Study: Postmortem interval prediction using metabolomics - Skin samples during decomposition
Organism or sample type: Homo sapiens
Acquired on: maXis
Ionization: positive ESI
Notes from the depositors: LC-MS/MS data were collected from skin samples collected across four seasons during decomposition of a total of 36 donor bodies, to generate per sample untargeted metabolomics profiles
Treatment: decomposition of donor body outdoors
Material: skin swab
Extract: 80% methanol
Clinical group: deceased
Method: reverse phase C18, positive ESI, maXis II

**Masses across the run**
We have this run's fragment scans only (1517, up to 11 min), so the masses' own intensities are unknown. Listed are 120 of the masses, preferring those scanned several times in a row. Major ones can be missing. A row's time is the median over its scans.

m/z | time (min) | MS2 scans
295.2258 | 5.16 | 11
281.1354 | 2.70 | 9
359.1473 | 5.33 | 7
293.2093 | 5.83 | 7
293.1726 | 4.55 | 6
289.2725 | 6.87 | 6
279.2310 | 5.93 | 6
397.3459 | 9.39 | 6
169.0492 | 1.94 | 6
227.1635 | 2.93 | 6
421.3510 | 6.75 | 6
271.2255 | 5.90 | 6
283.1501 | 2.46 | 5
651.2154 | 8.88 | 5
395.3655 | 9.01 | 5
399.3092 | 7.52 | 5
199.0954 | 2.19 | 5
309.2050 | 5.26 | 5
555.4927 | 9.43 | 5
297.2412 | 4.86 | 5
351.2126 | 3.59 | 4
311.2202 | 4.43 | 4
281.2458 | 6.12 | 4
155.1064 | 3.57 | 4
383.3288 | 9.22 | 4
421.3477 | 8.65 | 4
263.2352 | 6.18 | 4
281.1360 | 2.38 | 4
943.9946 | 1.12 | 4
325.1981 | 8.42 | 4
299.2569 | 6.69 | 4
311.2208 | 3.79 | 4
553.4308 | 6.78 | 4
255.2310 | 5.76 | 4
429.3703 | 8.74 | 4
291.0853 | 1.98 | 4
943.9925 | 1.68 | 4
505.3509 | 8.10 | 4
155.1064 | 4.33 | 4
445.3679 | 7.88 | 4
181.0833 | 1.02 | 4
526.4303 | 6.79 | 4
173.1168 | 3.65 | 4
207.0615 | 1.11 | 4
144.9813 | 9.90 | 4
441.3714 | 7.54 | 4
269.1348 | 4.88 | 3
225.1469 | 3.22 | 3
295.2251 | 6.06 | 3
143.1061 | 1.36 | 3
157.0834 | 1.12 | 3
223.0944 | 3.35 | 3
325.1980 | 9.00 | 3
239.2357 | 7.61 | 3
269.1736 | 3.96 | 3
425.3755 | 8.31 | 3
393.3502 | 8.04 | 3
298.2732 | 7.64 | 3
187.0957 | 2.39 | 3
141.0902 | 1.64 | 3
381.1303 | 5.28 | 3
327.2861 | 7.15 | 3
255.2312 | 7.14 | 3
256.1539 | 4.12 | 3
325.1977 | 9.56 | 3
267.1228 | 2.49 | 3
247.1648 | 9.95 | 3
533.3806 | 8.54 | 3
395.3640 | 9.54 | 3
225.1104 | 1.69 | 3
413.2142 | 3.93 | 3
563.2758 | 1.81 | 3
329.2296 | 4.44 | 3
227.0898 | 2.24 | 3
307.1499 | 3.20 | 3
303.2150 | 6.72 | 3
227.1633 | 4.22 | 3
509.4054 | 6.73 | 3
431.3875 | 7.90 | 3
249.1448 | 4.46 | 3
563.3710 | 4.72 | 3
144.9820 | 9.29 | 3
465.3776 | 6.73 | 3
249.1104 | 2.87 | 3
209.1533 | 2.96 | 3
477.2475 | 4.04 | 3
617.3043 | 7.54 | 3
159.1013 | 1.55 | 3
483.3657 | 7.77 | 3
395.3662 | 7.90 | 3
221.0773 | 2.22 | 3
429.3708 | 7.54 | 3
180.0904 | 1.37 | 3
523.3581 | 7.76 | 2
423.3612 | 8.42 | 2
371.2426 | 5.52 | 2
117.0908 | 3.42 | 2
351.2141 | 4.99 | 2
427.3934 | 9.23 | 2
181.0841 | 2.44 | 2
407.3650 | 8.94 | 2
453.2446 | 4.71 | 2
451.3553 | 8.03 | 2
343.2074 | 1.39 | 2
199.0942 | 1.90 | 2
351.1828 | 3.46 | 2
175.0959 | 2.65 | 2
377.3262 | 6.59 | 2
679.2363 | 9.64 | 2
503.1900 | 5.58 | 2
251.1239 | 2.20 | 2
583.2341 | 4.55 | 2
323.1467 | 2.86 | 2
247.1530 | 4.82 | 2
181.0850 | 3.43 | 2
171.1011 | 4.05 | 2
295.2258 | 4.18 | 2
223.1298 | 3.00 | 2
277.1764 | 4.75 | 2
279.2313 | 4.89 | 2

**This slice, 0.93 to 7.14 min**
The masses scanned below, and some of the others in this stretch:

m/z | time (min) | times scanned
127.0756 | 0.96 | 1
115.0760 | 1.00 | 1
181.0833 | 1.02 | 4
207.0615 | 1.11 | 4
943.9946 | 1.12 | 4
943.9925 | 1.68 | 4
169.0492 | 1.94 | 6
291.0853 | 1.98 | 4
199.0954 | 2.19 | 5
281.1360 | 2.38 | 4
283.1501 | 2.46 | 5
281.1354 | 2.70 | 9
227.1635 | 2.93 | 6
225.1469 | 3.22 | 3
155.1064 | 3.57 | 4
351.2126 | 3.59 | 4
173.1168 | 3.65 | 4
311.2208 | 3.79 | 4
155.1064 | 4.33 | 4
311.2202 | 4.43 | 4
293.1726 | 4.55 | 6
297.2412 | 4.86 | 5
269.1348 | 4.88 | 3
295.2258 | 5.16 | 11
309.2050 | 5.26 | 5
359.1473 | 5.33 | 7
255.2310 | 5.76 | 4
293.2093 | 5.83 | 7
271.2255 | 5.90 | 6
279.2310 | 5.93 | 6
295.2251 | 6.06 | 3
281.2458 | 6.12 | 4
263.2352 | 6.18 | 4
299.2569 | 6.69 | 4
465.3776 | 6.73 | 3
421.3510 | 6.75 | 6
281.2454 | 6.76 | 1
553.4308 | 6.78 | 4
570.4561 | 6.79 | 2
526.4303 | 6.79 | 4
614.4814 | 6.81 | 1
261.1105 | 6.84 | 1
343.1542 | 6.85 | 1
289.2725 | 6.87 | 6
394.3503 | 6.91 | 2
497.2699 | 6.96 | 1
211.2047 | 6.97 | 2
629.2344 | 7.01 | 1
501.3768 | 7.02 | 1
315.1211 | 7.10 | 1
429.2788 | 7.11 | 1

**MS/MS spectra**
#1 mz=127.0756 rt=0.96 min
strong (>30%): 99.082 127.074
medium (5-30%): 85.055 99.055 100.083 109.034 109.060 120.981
Ion formula C7H11O2+; adduct and structure open. A better scan would help confirm this.

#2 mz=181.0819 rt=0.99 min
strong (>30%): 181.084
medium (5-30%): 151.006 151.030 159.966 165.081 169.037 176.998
Ion formula probably C8H14NaO3+. This ion alone may not settle the call.

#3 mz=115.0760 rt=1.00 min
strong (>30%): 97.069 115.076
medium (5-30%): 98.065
Ion formula probably C6H11O2+. May be an in-source fragment.

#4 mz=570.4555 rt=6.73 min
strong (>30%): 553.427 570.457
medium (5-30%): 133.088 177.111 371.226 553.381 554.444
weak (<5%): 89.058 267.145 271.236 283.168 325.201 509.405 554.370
Ion formula probably C29H64NO9+. This ion alone may not settle the call.
Peaks:
89.058 C4H9O2+
177.111 C8H17O4+
267.145 C11H23O7+
371.226 C16H35O9+
509.405 C27H57O8+
553.427 C29H61O9+
570.457 C29H64NO9+ (precursor)

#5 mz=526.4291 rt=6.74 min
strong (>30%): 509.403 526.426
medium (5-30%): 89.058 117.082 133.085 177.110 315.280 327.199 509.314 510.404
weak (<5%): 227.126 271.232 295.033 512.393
C27H60NO8+; most likely C27H56O8 as [M+NH4]+. No structure assigned. A better scan would help confirm this.
Peaks:
227.126 C12H19O4+
327.199 C14H31O8+
509.403 C27H57O8+
526.426 C27H60NO8+ (precursor)
Chance of each structure for C27H56O8 [M+NH4]+:
CCCCCCCCCCCCCOCCOCCOCCOCCOCCOCCOCCO 0.18
CC(C)CCCCCCCCCCOCCOCCOCCOCCOCCOCCOCCO 0.13
other 0.69

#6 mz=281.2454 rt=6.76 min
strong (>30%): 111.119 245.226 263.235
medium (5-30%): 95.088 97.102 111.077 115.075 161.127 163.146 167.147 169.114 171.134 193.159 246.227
Ion formula C18H33O2+; adduct and structure open.

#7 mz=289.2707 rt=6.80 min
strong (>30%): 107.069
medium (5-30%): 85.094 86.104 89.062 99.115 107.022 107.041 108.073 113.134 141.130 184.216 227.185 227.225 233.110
C17H37O3+; most likely C17H36O3 as [M+H]+. No structure assigned. A better scan would help confirm this.
Peaks:
107.069 C4H11O3+
113.134 C8H17+
Chance of each structure for C17H36O3 [M+H]+:
2-(2-tridecoxyethoxy)ethanol, CCCCCCCCCCCCCOCCOCCO 0.10
other 0.90

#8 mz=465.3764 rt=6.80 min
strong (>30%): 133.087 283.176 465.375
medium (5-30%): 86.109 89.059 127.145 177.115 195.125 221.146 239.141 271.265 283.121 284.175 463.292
Ion formula probably C25H53O7+.
Peaks:
195.125 C8H19O5+
271.265 C17H35O2+
283.176 C12H27O7+
465.375 C25H53O7+ (precursor)
Chance of each structure for C25H52O7 [M+H]+:
CCCCCCCCCCCCCOCCOCCOCCOCCOCCOCCO 0.20
CCCCCCCC(CCCCC)OCCOCCOCCOCCOCCOCCO 0.07
CCCCCCCCC(CCCC)OCCOCCOCCOCCOCCOCCO 0.06
CCCCCCCOCCOCCOCCOCCOCCOCCOCCCCCC 0.06
CCCCCCCCOCCOCCOCCOCCOCCOCCOCCCCC 0.04
other 0.57

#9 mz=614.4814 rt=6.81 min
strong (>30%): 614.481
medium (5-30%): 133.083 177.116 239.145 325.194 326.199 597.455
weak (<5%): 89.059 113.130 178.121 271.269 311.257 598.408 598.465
Ion formula probably C31H68NO10+.

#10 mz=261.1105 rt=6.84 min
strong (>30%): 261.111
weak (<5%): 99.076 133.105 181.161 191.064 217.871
Ion formula probably C13H18NaO4+. This ion alone may not settle the call.

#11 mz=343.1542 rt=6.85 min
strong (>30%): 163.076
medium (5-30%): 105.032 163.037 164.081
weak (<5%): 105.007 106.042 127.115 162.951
[M+H]+ of C20H22O5; best candidate, uncertain: Di(propylene glycol) dibenzoate, CC(COCC(C)OC(=O)c1ccccc1)OC(=O)c1ccccc1. A better scan would help confirm this.
Peaks:
163.076 C10H11O2+
Chance of each structure for C20H22O5 [M+H]+:
Di(propylene glycol) dibenzoate, CC(COCC(C)OC(=O)c1ccccc1)OC(=O)c1ccccc1 0.59
2-(2-benzoyloxypropoxy)propyl benzoate, CC(COC(=O)c1ccccc1)OCC(C)OC(=O)c1ccccc1 0.07
3-(3-benzoyloxypropoxy)propyl benzoate, O=C(OCCCOCCCOC(=O)c1ccccc1)c1ccccc1 0.04
other 0.30

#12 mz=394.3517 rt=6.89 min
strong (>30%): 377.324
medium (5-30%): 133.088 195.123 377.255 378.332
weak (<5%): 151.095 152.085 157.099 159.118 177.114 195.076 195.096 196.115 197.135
C21H48NO5+; most likely C21H44O5 as [M+NH4]+. No structure assigned. A better scan would help confirm this.
Peaks:
159.118 C12H15+
195.123 C8H19O5+
377.324 C21H45O5+
Chance of each structure for C21H44O5 [M+NH4]+:
2-[2-[2-(2-tridecoxyethoxy)ethoxy]ethoxy]ethanol, CCCCCCCCCCCCCOCCOCCOCCOCCO 0.21
2-[2-[2-[2-(11-methyldodecoxy)ethoxy]ethoxy]ethoxy]ethanol, CC(C)CCCCCCCCCCOCCOCCOCCOCCO 0.09
CCCCCCCCCC(C)CCOCCOCCOCCOCCO (in silico) 0.03
other 0.67

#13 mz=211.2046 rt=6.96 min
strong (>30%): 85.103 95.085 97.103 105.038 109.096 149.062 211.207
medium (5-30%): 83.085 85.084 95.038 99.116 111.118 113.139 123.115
Ion formula C14H27O+; adduct and structure open. A better scan would help confirm this. Some main peaks are unassigned, so the spectrum may be mixed.

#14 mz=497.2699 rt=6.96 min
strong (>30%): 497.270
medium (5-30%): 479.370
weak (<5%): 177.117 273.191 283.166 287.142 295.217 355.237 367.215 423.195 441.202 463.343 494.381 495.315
Ion formula C24H42NaO9+; adduct and structure open. This ion alone may not settle the call.

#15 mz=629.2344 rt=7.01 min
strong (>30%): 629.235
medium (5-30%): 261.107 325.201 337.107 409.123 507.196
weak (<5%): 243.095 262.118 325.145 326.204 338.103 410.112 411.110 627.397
Ion formula probably C36H37O10+. This ion alone may not settle the call.

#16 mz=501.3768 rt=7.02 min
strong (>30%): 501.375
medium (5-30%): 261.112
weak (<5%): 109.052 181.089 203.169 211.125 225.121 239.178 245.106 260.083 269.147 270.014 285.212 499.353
Ion formula probably C26H54NaO7+. This ion alone may not settle the call.

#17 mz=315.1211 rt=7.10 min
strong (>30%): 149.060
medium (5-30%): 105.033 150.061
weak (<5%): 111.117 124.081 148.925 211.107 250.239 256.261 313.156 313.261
[M+H]+ of C18H18O5; best candidate, uncertain: Diethylene glycol dibenzoate, O=C(OCCOCCOC(=O)c1ccccc1)c1ccccc1. A better scan would help confirm this.
Peaks:
105.033 C7H5O+
149.060 C9H9O2+
Chance of each structure for C18H18O5 [M+H]+:
Diethylene glycol dibenzoate, O=C(OCCOCCOC(=O)c1ccccc1)c1ccccc1 0.62
other 0.38

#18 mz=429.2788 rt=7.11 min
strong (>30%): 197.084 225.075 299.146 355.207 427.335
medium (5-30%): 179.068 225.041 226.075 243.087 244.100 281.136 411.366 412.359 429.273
C23H41O7+; most likely C23H40O7 as [M+H]+. No structure assigned. A better scan would help confirm this.
Peaks:
179.068 C10H11O3+
225.075 C11H13O5+
243.087 C11H15O6+
299.146 C15H23O6+

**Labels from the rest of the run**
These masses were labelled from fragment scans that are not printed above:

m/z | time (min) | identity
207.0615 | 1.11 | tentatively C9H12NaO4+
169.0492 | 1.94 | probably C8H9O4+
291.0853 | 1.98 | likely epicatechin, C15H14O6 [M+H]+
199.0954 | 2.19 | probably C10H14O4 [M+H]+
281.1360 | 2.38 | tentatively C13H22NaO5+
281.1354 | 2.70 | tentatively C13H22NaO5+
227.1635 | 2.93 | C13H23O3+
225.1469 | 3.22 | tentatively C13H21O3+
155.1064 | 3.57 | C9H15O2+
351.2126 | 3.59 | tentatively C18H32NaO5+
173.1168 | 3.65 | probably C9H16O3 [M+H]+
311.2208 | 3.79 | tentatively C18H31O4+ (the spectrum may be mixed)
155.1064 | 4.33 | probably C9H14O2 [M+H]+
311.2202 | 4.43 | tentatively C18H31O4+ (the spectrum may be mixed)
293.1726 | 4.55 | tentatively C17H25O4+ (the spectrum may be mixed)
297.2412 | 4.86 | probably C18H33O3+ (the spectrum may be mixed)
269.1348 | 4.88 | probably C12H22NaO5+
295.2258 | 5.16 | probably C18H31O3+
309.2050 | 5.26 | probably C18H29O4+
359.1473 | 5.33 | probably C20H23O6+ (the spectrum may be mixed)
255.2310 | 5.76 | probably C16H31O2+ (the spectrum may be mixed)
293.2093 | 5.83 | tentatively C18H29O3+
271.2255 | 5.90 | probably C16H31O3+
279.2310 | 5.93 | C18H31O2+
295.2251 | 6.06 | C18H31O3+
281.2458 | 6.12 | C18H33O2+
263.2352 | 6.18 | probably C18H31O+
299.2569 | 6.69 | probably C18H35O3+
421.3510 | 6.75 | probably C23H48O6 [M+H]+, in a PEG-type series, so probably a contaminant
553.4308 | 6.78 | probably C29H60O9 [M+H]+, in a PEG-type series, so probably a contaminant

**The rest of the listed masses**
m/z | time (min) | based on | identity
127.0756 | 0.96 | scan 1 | probably C7H11O2+
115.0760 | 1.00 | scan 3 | tentatively C6H11O2+
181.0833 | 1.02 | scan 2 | tentatively C8H14NaO3+
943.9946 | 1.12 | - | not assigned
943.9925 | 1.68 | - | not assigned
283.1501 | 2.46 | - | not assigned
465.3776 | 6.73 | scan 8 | tentatively C25H53O7+, in a PEG-type series, so probably a contaminant
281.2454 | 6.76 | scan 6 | probably C18H33O2+
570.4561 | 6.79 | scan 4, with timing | probably [M+NH4]+ of the molecule that gives 553.4308 (C29H60O9), in a PEG-type series, so probably a contaminant
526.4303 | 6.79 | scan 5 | probably C27H56O8 [M+NH4]+
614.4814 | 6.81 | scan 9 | tentatively C31H68NO10+
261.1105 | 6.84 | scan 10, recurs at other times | tentatively C13H18NaO4+ (perhaps background, or a peak's tail)
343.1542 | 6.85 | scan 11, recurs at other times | tentatively Di(propylene glycol) dibenzoate, C20H22O5 [M+H]+, usually a lab contaminant (perhaps background, or a peak's tail)
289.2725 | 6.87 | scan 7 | probably C17H36O3 [M+H]+, in a PEG-type series, so probably a contaminant
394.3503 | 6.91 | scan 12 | probably C21H44O5 [M+NH4]+
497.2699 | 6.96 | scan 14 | probably C24H42NaO9+
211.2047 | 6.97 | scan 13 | probably C14H27O+ (the spectrum may be mixed)
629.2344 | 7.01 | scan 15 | tentatively C36H37O10+
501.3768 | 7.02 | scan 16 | tentatively C26H54NaO7+
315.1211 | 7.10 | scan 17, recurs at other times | tentatively Diethylene glycol dibenzoate, C18H18O5 [M+H]+, usually a lab contaminant (perhaps background, or a peak's tail)
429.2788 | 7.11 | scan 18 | probably C23H40O7 [M+H]+

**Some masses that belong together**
- At 6.78 min, 2 masses probably come from one molecule, C29H60O9, in a PEG-type series, so probably a contaminant: 553.4308 [M+H]+ and 570.4561 [M+NH4]+.